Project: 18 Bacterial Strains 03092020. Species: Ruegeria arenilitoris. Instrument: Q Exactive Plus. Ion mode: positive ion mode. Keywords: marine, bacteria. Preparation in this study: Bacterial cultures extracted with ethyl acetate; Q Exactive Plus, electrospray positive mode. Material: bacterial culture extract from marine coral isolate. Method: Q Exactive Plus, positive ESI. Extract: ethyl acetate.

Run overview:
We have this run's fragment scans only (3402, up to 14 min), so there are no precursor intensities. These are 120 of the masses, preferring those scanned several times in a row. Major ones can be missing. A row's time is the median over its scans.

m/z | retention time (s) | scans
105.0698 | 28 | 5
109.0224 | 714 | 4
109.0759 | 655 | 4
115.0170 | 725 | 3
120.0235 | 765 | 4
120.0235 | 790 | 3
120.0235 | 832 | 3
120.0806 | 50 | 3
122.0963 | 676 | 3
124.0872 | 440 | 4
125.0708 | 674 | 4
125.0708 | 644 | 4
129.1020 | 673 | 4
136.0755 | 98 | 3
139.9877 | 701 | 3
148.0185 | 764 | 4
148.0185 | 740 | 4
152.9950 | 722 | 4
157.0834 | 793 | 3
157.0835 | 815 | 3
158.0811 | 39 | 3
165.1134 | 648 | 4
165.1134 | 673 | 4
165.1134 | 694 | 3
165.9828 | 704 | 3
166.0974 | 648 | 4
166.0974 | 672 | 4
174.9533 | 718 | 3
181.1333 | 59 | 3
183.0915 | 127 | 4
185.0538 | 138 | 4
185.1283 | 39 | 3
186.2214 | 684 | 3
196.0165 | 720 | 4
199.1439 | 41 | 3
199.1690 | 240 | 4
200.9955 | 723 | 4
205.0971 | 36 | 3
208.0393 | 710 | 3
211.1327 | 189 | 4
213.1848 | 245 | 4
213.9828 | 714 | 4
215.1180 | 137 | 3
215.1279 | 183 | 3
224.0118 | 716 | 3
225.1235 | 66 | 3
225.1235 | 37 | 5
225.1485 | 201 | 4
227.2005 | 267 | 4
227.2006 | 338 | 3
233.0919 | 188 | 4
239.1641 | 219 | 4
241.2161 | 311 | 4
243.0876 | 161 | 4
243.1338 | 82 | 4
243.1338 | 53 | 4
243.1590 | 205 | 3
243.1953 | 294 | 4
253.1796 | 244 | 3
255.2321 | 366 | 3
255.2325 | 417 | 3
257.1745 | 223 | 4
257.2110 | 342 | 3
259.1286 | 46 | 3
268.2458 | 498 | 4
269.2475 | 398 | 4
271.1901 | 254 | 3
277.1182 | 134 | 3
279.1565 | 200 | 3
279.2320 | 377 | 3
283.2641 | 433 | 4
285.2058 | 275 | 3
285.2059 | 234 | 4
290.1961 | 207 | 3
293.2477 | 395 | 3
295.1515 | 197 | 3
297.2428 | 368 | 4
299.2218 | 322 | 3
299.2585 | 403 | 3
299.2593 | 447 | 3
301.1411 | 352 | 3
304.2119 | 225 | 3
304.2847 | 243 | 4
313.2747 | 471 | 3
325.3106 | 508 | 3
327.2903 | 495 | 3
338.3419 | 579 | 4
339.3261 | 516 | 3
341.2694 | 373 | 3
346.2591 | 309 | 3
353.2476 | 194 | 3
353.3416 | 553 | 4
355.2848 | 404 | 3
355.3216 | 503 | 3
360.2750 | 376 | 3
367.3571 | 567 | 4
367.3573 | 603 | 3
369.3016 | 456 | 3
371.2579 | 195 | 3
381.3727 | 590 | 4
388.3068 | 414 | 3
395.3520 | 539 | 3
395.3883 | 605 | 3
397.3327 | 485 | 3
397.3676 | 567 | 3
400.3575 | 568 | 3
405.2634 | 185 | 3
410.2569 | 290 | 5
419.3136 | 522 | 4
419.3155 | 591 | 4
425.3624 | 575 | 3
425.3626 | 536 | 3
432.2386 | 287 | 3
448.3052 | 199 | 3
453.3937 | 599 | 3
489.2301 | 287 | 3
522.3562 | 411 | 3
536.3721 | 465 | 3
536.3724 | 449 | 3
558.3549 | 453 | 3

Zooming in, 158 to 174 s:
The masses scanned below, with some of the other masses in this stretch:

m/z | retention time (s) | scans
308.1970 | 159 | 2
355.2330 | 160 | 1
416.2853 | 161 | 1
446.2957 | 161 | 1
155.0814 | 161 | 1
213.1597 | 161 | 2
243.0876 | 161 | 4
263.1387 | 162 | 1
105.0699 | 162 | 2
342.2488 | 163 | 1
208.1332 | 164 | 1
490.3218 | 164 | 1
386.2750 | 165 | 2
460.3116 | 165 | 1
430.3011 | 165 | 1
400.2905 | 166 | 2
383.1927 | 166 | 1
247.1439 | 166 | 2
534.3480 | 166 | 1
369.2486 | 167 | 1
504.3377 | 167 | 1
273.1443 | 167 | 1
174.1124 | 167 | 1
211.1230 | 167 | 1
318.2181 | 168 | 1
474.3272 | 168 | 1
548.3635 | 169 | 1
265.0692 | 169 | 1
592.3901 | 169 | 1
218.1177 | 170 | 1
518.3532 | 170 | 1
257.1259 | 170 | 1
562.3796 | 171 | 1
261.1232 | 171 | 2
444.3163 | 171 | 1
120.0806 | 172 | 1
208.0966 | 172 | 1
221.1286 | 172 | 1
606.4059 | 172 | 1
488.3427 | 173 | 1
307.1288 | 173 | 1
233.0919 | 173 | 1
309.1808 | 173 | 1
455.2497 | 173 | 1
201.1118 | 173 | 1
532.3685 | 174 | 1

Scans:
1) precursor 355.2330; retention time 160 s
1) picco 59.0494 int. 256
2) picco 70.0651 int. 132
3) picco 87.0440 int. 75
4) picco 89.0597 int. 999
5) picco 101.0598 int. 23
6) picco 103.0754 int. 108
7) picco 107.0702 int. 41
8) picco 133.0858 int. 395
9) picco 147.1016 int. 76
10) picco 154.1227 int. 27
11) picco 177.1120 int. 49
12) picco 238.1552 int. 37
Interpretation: Small ions: 147.1016 C7H15O3+, 103.0754 C5H11O2+, 89.0597 C4H9O2+, 87.0440 C4H7O2+, 70.0651 C4H8N+, 59.0494 C3H7O+. Possible markers: 89.0597 (polyethylene glycol unit). Formula candidates: C17H31N4O4+ 0.08. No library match.

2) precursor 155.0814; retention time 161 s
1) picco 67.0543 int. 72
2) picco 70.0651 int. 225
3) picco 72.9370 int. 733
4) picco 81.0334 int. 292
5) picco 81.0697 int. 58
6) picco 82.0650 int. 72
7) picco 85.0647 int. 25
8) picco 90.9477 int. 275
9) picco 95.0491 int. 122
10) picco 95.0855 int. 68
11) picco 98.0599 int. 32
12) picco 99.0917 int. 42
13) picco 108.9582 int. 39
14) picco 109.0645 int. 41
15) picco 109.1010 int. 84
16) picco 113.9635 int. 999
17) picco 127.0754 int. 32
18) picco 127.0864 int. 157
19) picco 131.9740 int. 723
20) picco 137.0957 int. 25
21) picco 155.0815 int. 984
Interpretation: The ion is C7H11N2O2+. Much of the strong signal is not assigned to this ion.

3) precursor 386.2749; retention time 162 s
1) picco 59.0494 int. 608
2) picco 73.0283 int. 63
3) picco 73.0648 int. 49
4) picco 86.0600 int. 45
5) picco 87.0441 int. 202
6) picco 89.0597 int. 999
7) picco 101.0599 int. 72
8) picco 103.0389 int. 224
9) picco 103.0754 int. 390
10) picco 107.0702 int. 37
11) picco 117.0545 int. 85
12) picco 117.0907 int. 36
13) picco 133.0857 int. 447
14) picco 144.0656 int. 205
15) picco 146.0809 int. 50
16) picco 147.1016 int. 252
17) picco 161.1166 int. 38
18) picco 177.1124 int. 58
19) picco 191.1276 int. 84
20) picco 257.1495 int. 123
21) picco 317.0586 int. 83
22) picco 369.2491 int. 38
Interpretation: The ion is C17H40NO8+. Confidence 0.96. Class: Organooxygen compounds.
Peak assignments:
- 59.0494 = C3H7O+
- 73.0283 = C3H5O2+
- 73.0648 = C4H9O+
- 87.0441 = C4H7O2+
- 89.0597 = C4H9O2+
- 101.0599 = C5H9O2+
- 103.0389 = C4H7O3+
- 103.0754 = C5H11O2+
- 117.0545 = C5H9O3+
- 133.0857 = C6H13O3+
- 147.1016 = C7H15O3+
- 177.1124 = C8H17O4+
- 191.1276 = C9H19O4+

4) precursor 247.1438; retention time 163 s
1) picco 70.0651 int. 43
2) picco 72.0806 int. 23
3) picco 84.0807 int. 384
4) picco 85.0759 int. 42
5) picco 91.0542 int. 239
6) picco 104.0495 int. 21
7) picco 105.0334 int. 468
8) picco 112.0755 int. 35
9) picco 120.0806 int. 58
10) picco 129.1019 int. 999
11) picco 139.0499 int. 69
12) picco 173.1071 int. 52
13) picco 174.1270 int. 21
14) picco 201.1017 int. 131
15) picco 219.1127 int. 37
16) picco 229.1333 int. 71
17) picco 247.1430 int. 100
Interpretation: The ion is C14H19N2O2+. Confidence 1.00. Class: Carboxylic acids and derivatives.
Peak assignments:
- 70.0651 = C4H8N+ loss of C10H11NO2
- 84.0807 = C5H10N+ loss of C9H9NO2
- 85.0759 = C4H9N2+ loss of C10H10O2
- 91.0542 = C7H7+ loss of C7H12N2O2
- 105.0334 = C7H5O+ loss of C7H14N2O
- 120.0806 = C8H10N+ loss of C6H9NO2
- 129.1019 = C6H13N2O+ loss of C8H6O
- 139.0499 = C6H7N2O2+ loss of C8H12
- 173.1071 = C11H13N2+ loss of C3H6O2
- 201.1017 = C12H13N2O+ loss of C2H6O
- 229.1333 = C14H17N2O+ loss of H2O
- 247.1430 = C14H19N2O2+ precursor

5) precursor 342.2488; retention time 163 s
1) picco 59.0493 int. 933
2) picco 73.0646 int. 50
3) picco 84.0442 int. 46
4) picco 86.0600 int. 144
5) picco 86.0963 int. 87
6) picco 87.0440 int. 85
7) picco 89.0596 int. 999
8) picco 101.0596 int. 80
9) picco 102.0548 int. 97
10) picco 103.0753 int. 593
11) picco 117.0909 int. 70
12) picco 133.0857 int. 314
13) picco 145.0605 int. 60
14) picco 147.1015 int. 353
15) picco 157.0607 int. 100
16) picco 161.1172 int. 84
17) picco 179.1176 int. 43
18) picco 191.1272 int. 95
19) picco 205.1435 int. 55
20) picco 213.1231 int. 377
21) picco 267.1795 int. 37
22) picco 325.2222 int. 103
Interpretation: Likely formula C15H32O7 ([M+NH4]+, ion C15H36NO7+). Confidence 0.96. Class: Organooxygen compounds.
Peak assignments:
- 59.0493 = C3H7O+
- 73.0646 = C4H9O+
- 87.0440 = C4H7O2+
- 89.0596 = C4H9O2+
- 101.0596 = C5H9O2+
- 103.0753 = C5H11O2+
- 117.0909 = C6H13O2+
- 133.0857 = C6H13O3+
- 147.1015 = C7H15O3+
- 161.1172 = C8H17O3+
- 325.2222 = C15H33O7+ loss of NH3
Chance of each structure for C15H32O7 [M+NH4]+:
- CCOCCOCCOCCOCCOCCOCCOC: 0.11
- COCCOCCCOCCOCCOCCOCCOC (in silico): 0.08
- OCCCOCCCOCCCOCCOCCOCCO (in silico): 0.03
- other: 0.78

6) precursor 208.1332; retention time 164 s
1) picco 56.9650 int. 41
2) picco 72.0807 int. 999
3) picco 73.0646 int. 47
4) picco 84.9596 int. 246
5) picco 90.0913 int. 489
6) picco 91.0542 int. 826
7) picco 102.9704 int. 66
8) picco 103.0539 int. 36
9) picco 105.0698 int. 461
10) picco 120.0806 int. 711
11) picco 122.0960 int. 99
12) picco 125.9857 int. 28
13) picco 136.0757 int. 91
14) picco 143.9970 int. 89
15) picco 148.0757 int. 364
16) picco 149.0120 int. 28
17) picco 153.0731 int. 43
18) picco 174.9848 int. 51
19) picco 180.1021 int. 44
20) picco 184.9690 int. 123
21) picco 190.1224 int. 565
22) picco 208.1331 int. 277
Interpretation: The ion is C12H18NO2+. Confidence 1.00. Class: Benzene and substituted derivatives.
Peak assignments:
- 72.0807 = C4H10N+ loss of C8H8O2
- 73.0646 = C4H9O+ loss of C8H9NO
- 90.0913 = C4H12NO+ loss of C8H6O
- 91.0542 = C7H7+ loss of C5H11NO2
- 105.0698 = C8H9+ loss of C4H9NO2
- 120.0806 = C8H10N+ loss of C4H8O2
- 122.0960 = C8H12N+ loss of C4H6O2
- 136.0757 = C8H10NO+ loss of C4H8O
- 148.0757 = C9H10NO+ loss of C3H8O
- 180.1021 = C10H14NO2+ loss of C2H4
- 190.1224 = C12H16NO+ loss of H2O
- 208.1331 = C12H18NO2+ precursor

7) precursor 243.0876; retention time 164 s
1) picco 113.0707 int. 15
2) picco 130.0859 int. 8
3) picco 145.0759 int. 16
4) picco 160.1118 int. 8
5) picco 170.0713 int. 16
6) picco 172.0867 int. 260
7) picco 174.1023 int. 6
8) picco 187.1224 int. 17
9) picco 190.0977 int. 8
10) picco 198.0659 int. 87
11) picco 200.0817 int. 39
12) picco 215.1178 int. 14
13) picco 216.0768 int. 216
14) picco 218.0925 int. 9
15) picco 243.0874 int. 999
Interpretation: lumichrome, C12H10N4O2, [M+H]+, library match (level 2). SMILES Cc1cc2nc3nc(O)nc(O)c3nc2cc1C. Class: Pteridines and derivatives.
Peak assignments:
- 145.0759 = C9H9N2+ loss of C3H2N2O2
- 170.0713 = C10H8N3+ loss of C2H3NO2
- 172.0867 = C10H10N3+ loss of C2HNO2
- 198.0659 = C11H8N3O+ loss of CH3NO
- 200.0817 = C11H10N3O+ loss of HNCO
- 216.0768 = C11H10N3O2+ loss of HCN
- 243.0874 = C12H11N4O2+ precursor

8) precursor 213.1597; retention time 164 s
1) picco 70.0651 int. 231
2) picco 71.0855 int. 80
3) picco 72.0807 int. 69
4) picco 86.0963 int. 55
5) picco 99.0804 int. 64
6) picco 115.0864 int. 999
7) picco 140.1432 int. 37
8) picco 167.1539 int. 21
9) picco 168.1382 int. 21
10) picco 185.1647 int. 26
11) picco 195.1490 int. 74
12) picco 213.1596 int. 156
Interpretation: The ion is C11H21N2O2+. Confidence 1.00. Class: Carboxylic acids and derivatives.
Peak assignments:
- 70.0651 = C4H8N+ loss of C7H13NO2
- 71.0855 = C5H11+ loss of C6H10N2O2
- 72.0807 = C4H10N+ loss of C7H11NO2
- 86.0963 = C5H12N+ loss of C6H9NO2
- 99.0804 = C6H11O+ loss of C5H10N2O
- 115.0864 = C5H11N2O+ loss of C6H10O
- 195.1490 = C11H19N2O+ loss of H2O
- 213.1596 = C11H21N2O2+ precursor

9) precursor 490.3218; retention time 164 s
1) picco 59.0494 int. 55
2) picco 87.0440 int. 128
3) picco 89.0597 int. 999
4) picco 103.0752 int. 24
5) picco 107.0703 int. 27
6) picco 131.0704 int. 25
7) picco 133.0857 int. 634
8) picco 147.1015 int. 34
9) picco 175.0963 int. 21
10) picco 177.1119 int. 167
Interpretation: [M+NH4]+ of C21H44O11, probably COCCOCCOCCOCCOCCOCCOCCOCCOCCOCCO. Confidence 0.72. Class: Organooxygen compounds.
Peak assignments:
- 59.0494 = C3H7O+
- 87.0440 = C4H7O2+
- 89.0597 = C4H9O2+
- 133.0857 = C6H13O3+
- 177.1119 = C8H17O4+
Chance of each structure for C21H44O11 [M+NH4]+:
- COCCOCCOCCOCCOCCOCCOCCOCCOCCOCCO: 0.72
- other: 0.28

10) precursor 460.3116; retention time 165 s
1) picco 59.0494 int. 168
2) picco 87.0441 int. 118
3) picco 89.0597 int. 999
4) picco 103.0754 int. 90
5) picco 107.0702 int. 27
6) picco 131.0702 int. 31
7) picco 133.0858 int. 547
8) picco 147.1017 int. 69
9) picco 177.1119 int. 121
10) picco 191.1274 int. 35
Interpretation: Likely formula C20H42O10 ([M+NH4]+, ion C20H46NO10+). Confidence 0.99. Class: Organooxygen compounds.
Peak assignments:
- 59.0494 = C3H7O+
- 87.0441 = C4H7O2+
- 89.0597 = C4H9O2+
- 103.0754 = C5H11O2+
- 133.0858 = C6H13O3+
- 147.1017 = C7H15O3+
- 177.1119 = C8H17O4+
Chance of each structure for C20H42O10 [M+NH4]+:
- CC(O)COC(C)COCCOCCOCCOCCOCCOCCOCCO (in silico): 0.09
- CC(CO)OCC(C)OCCOCCOCCOCCOCCOCCOCCO (in silico): 0.06
- other: 0.85

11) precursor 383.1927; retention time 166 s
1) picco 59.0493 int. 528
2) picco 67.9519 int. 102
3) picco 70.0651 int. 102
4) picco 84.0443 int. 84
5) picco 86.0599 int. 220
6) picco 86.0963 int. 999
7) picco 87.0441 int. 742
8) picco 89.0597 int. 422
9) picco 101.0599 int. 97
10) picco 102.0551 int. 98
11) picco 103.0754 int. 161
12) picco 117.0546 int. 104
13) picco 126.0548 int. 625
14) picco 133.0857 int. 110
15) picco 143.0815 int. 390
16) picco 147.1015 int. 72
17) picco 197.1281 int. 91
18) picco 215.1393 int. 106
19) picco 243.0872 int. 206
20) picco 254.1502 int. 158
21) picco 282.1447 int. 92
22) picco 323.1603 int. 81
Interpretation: Ion formula probably C17H27N4O6+. Confidence 0.78.
Peak assignments:
- 59.0493 = C3H7O+
- 70.0651 = C4H8N+
- 84.0443 = C4H6NO+
- 86.0599 = C4H8NO+
- 86.0963 = C5H12N+
- 87.0441 = C4H7O2+
- 89.0597 = C4H9O2+
- 101.0599 = C5H9O2+
- 102.0551 = C4H8NO2+
- 103.0754 = C5H11O2+
- 117.0546 = C5H9O3+
- 126.0548 = C6H8NO2+
- 133.0857 = C6H13O3+
- 143.0815 = C6H11N2O2+
- 147.1015 = C7H15O3+
- 197.1281 = C10H17N2O2+ loss of C7H10N2O4
- 215.1393 = C10H19N2O3+ loss of C7H8N2O3
- 243.0872 = C11H15O6+ loss of C6H12N4
- 254.1502 = C12H20N3O3+ loss of C5H7NO3
- 282.1447 = C13H20N3O4+ loss of C4H7NO2
- 323.1603 = C16H23N2O5+ loss of CH4N2O

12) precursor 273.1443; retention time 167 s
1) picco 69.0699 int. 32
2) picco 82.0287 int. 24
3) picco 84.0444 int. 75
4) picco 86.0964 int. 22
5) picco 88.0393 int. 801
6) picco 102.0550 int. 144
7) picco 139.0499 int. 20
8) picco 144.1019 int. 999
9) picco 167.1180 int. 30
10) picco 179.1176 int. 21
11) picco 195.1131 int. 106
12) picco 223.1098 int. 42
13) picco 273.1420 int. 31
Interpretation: Ion formula probably C12H21N2O5+. Confidence 0.71. Class: Carboxylic acids and derivatives.
Peak assignments:
- 84.0444 = C4H6NO+ loss of C8H15NO4
- 88.0393 = C3H6NO2+ loss of C9H15NO3
- 102.0550 = C4H8NO2+ loss of C8H13NO3
- 144.1019 = C7H14NO2+ loss of C5H7NO3
- 195.1131 = C10H15N2O2+ loss of C2H6O3
- 273.1420 = C12H21N2O5+ precursor

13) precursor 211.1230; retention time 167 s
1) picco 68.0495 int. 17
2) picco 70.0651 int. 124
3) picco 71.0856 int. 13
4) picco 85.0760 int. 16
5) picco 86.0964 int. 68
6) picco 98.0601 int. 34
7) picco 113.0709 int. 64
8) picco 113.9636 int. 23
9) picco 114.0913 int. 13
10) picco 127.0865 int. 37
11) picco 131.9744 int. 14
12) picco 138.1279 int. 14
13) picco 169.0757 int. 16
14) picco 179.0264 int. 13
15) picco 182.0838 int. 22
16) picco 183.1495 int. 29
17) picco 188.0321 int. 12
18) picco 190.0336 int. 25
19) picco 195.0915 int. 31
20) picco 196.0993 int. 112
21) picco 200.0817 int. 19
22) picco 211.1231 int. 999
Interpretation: The ion is C14H15N2+.

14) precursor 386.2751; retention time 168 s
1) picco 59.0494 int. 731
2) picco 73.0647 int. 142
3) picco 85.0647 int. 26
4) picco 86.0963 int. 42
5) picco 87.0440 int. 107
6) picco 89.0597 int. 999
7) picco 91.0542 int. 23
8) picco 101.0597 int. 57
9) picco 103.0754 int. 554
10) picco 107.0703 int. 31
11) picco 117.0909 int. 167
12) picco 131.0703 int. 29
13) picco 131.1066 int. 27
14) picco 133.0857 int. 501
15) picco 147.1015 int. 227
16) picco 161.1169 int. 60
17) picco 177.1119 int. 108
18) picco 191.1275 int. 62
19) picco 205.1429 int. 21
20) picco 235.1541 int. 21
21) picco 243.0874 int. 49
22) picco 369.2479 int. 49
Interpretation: Likely formula C17H36O8 ([M+NH4]+, ion C17H40NO8+). Confidence 0.97. Class: Organooxygen compounds.
Peak assignments:
- 59.0494 = C3H7O+
- 73.0647 = C4H9O+
- 87.0440 = C4H7O2+
- 89.0597 = C4H9O2+
- 101.0597 = C5H9O2+
- 103.0754 = C5H11O2+
- 117.0909 = C6H13O2+
- 133.0857 = C6H13O3+
- 147.1015 = C7H15O3+
- 161.1169 = C8H17O3+
- 177.1119 = C8H17O4+
- 191.1275 = C9H19O4+
- 369.2479 = C17H37O8+ loss of NH3

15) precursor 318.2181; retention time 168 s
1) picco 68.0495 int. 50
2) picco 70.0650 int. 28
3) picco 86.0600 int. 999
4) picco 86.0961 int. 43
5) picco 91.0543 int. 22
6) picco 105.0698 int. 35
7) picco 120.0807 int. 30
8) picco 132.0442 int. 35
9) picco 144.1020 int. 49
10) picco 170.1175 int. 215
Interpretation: Small ions: 86.0600 C4H8NO+, 68.0495 C4H6N+. Formula candidates: C18H28N3O2+ 0.28; C16H33NO3P+ 0.16. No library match.

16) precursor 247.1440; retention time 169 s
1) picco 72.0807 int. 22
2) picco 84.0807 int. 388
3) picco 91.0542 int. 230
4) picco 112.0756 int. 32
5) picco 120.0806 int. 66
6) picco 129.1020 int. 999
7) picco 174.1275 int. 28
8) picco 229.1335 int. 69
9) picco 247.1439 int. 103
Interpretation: The ion is C14H19N2O2+. Confidence 1.00. Class: Carboxylic acids and derivatives.
Peak assignments:
- 84.0807 = C5H10N+ loss of C9H9NO2
- 91.0542 = C7H7+ loss of C7H12N2O2
- 120.0806 = C8H10N+ loss of C6H9NO2
- 129.1020 = C6H13N2O+ loss of C8H6O
- 229.1335 = C14H17N2O+ loss of H2O
- 247.1439 = C14H19N2O2+ precursor

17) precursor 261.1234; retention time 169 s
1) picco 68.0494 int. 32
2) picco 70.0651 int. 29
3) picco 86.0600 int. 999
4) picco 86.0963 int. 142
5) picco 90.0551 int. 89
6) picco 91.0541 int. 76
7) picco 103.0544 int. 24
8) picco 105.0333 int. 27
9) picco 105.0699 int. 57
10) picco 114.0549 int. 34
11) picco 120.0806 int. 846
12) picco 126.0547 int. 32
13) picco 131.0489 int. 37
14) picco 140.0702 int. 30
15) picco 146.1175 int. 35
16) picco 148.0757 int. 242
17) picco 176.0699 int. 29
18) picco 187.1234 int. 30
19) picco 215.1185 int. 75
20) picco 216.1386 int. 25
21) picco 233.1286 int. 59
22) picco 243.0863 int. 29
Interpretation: Tentatively cyclo(-L-Phe-D-6-Hyp), O=C1C(Cc2ccccc2)N=C(O)C2(O)CCCN12 or a related isomer (C14H16N2O3, [M+H]+). Confidence 0.60. Class: Carboxylic acids and derivatives.
Peak assignments:
- 86.0600 = C4H8NO+ loss of C10H9NO2
- 86.0963 = C5H12N+ loss of C9H5NO3
- 90.0551 = C3H8NO2+ loss of C11H9NO
- 91.0541 = C7H7+ loss of C7H10N2O3
- 105.0699 = C8H9+ loss of C6H8N2O3
- 120.0806 = C8H10N+ loss of C6H7NO3
- 148.0757 = C9H10NO+ loss of C5H7NO2
- 215.1185 = C13H15N2O+ loss of CH2O2
- 233.1286 = C13H17N2O2+ loss of CO
Chance of each structure for C14H16N2O3 [M+H]+:
- cyclo(-L-Phe-D-6-Hyp), O=C1C(Cc2ccccc2)N=C(O)C2(O)CCCN12: 0.48
- cyclo(Phe-4-Hyp), O=C1C(Cc2ccccc2)N=C(O)C2CC(O)CN12: 0.29
- 3S-hydroxylcyclo(S-Pro-S-Phe), O=C1NC(Cc2ccccc2)C(=O)N2C(O)CCC12: 0.04
- other: 0.19

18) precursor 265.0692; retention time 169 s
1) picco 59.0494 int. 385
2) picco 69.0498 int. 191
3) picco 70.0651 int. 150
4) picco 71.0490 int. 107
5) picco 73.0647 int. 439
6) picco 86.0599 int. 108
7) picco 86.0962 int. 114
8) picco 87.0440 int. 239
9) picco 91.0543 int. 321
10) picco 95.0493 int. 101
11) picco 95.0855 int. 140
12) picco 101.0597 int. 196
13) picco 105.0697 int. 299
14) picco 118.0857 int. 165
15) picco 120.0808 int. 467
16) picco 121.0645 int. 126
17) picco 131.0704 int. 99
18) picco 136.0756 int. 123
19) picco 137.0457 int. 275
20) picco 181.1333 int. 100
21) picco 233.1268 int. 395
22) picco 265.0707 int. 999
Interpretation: The ion is C12H10N4NaO2+. This ion alone may not settle the call.

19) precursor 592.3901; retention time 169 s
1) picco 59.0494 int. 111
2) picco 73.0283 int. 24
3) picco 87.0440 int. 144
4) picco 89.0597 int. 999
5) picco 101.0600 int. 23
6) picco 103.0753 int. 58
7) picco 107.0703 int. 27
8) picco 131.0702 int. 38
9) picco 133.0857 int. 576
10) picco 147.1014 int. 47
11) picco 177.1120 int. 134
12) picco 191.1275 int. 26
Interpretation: Likely formula C26H54O13 ([M+NH4]+, ion C26H58NO13+). Confidence 0.80. Class: Organooxygen compounds.
Peak assignments:
- 59.0494 = C3H7O+
- 87.0440 = C4H7O2+
- 89.0597 = C4H9O2+
- 103.0753 = C5H11O2+
- 133.0857 = C6H13O3+
- 147.1014 = C7H15O3+
- 177.1120 = C8H17O4+
Chance of each structure for C26H54O13 [M+NH4]+:
- CCOCCOCCOCCOCCOCCOCCOCCOCCOCCOCCOCCOCCO: 0.16
- OCCOCCOCCOCCOCCOCCCCOCCOCCOCCOCCOCCOCCO: 0.09
- other: 0.75

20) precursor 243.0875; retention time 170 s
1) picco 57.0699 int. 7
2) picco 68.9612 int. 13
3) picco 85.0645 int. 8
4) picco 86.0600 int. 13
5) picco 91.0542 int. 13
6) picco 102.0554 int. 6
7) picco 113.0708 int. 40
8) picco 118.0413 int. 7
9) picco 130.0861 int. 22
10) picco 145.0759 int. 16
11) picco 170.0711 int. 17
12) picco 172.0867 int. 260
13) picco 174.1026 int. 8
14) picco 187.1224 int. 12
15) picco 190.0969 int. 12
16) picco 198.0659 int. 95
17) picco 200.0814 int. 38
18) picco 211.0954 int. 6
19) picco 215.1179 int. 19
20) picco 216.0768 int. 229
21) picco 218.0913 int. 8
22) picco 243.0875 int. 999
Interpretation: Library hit: lumichrome; C12H10N4O2; [M+H]+; Cc1cc2nc3nc(O)nc(O)c3nc2cc1C. Belongs to Organoheterocyclic compounds > Pteridines and derivatives.
Peak assignments:
- 145.0759 = C9H9N2+ loss of C3H2N2O2
- 170.0711 = C10H8N3+ loss of C2H3NO2
- 172.0867 = C10H10N3+ loss of C2HNO2
- 198.0659 = C11H8N3O+ loss of CH3NO
- 200.0814 = C11H10N3O+ loss of HNCO
- 216.0768 = C11H10N3O2+ loss of HCN
- 243.0875 = C12H11N4O2+ precursor

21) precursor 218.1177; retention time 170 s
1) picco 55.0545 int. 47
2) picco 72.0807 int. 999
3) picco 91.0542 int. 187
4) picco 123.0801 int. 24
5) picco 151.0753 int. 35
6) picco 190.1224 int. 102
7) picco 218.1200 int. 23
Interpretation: [M+H-H2O]+ of C13H17NO3; best candidate, uncertain: phenylacetylvaline, CC(C)C(NC(=O)Cc1ccccc1)C(=O)O. Confidence 0.58.
Peak assignments:
- 55.0545 = C4H7+ loss of C9H9NO2
- 72.0807 = C4H10N+ loss of C9H6O2
- 91.0542 = C7H7+ loss of C6H9NO2
- 190.1224 = C12H16NO+ loss of CO
- 218.1200 = C13H16NO2+ precursor
Chance of each structure for C13H17NO3 [M+H-H2O]+:
- phenylacetylvaline, CC(C)C(NC(=O)Cc1ccccc1)C(=O)O: 0.58
- other: 0.42

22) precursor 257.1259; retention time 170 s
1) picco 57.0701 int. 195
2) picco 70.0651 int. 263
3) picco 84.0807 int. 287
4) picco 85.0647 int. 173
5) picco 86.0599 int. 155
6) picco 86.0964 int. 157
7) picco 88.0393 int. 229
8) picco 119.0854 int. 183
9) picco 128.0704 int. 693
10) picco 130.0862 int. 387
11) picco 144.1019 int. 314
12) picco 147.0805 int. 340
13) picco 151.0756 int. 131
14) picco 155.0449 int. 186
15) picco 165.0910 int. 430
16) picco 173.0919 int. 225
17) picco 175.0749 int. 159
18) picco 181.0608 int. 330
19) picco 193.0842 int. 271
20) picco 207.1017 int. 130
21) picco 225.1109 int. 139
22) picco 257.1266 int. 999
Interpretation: Small ions: 173.0919 C7H13N2O3+, 155.0449 C6H7N2O3+, 144.1019 C7H14NO2+, 119.0854 C9H11+, 88.0393 C3H6NO2+, 86.0964 C5H12N+, 86.0599 C4H8NO+, 84.0807 C5H10N+, 70.0651 C4H8N+, 57.0701 C4H9+. Possible markers: 86.0964 (leucine or isoleucine immonium), 84.0807 (lysine or pipecolate immonium), 70.0651 (proline immonium). Formula candidates: C8H22N2O5P+ 0.13. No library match.

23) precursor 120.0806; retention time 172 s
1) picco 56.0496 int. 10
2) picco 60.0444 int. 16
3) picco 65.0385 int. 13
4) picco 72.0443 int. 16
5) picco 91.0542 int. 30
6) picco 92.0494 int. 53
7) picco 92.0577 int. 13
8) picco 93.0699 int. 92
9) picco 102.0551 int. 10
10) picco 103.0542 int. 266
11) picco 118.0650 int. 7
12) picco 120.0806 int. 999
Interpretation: The ion is C8H10N+. Confidence 1.00. Class: Organonitrogen compounds. May be an in-source fragment.
Peak assignments:
- 65.0385 = C5H5+ loss of C3H5N
- 91.0542 = C7H7+ loss of CH3N
- 92.0494 = C6H6N+ loss of C2H4
- 93.0699 = C7H9+ loss of HCN
- 103.0542 = C8H7+ loss of NH3
- 120.0806 = C8H10N+ precursor

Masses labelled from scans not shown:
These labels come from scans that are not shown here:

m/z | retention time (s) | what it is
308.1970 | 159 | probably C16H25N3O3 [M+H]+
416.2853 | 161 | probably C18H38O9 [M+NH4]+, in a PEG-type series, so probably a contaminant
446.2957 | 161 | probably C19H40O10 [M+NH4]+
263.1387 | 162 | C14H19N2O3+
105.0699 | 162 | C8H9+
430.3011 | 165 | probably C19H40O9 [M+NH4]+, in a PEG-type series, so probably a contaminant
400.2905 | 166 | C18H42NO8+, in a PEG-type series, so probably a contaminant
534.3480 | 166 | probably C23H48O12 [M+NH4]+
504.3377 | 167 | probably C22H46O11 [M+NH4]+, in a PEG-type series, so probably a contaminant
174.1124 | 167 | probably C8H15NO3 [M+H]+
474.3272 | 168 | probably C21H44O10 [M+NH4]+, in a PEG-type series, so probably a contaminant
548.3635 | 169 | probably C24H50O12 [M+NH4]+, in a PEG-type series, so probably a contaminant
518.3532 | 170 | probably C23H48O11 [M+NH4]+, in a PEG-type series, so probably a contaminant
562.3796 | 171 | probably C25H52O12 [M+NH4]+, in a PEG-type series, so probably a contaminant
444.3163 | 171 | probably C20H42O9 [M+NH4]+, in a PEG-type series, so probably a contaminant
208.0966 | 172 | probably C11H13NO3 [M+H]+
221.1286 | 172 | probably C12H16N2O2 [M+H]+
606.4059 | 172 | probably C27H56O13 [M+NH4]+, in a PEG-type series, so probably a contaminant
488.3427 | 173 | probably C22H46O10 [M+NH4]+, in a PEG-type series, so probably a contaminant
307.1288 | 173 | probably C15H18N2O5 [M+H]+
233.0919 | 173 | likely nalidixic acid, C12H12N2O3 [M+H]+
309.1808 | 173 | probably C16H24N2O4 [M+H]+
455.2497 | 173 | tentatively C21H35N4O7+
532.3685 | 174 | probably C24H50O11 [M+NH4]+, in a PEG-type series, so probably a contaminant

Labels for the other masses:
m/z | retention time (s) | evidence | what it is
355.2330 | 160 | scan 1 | no label
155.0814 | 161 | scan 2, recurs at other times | probably C7H11N2O2+ (the spectrum may be mixed) (perhaps background, or a peak's tail)
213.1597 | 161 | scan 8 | C11H21N2O2+
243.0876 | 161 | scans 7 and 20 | putatively lumichrome, C12H10N4O2 [M+H]+
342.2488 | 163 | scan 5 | probably C15H32O7 [M+NH4]+, in a PEG-type series, so probably a contaminant
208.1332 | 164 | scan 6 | C12H18NO2+
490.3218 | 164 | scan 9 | likely COCCOCCOCCOCCOCCOCCOCCOCCOCCOCCO, C21H44O11 [M+NH4]+, usually a lab contaminant
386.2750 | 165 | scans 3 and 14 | probably C17H36O8 [M+NH4]+, in a PEG-type series, so probably a contaminant
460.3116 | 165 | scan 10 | probably C20H42O10 [M+NH4]+, in a PEG-type series, so probably a contaminant
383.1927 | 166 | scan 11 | tentatively C17H27N4O6+
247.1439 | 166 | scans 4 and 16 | C14H19N2O2+
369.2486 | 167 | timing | probably [M+H]+ of the molecule that gives 386.2750 (C17H36O8), in a PEG-type series, so probably a contaminant
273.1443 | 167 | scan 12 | tentatively C12H21N2O5+
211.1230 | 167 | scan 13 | probably C14H15N2+
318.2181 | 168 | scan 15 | no label
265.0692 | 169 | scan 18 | probably C12H10N4NaO2+
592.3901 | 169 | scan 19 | probably C26H54O13 [M+NH4]+, in a PEG-type series, so probably a contaminant
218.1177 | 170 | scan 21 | tentatively phenylacetylvaline, C13H17NO3 [M+H-H2O]+
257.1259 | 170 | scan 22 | no label
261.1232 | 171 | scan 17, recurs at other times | tentatively cyclo(-L-Phe-D-6-Hyp) or an isomer, C14H16N2O3 [M+H]+ (perhaps background, or a peak's tail)
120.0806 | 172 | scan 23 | C8H10N+
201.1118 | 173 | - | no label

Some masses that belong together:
- At 165 s, 2 masses probably come from one molecule, C17H36O8, in a PEG-type series, so probably a contaminant: 386.2750 [M+NH4]+ and 369.2486 [M+H]+.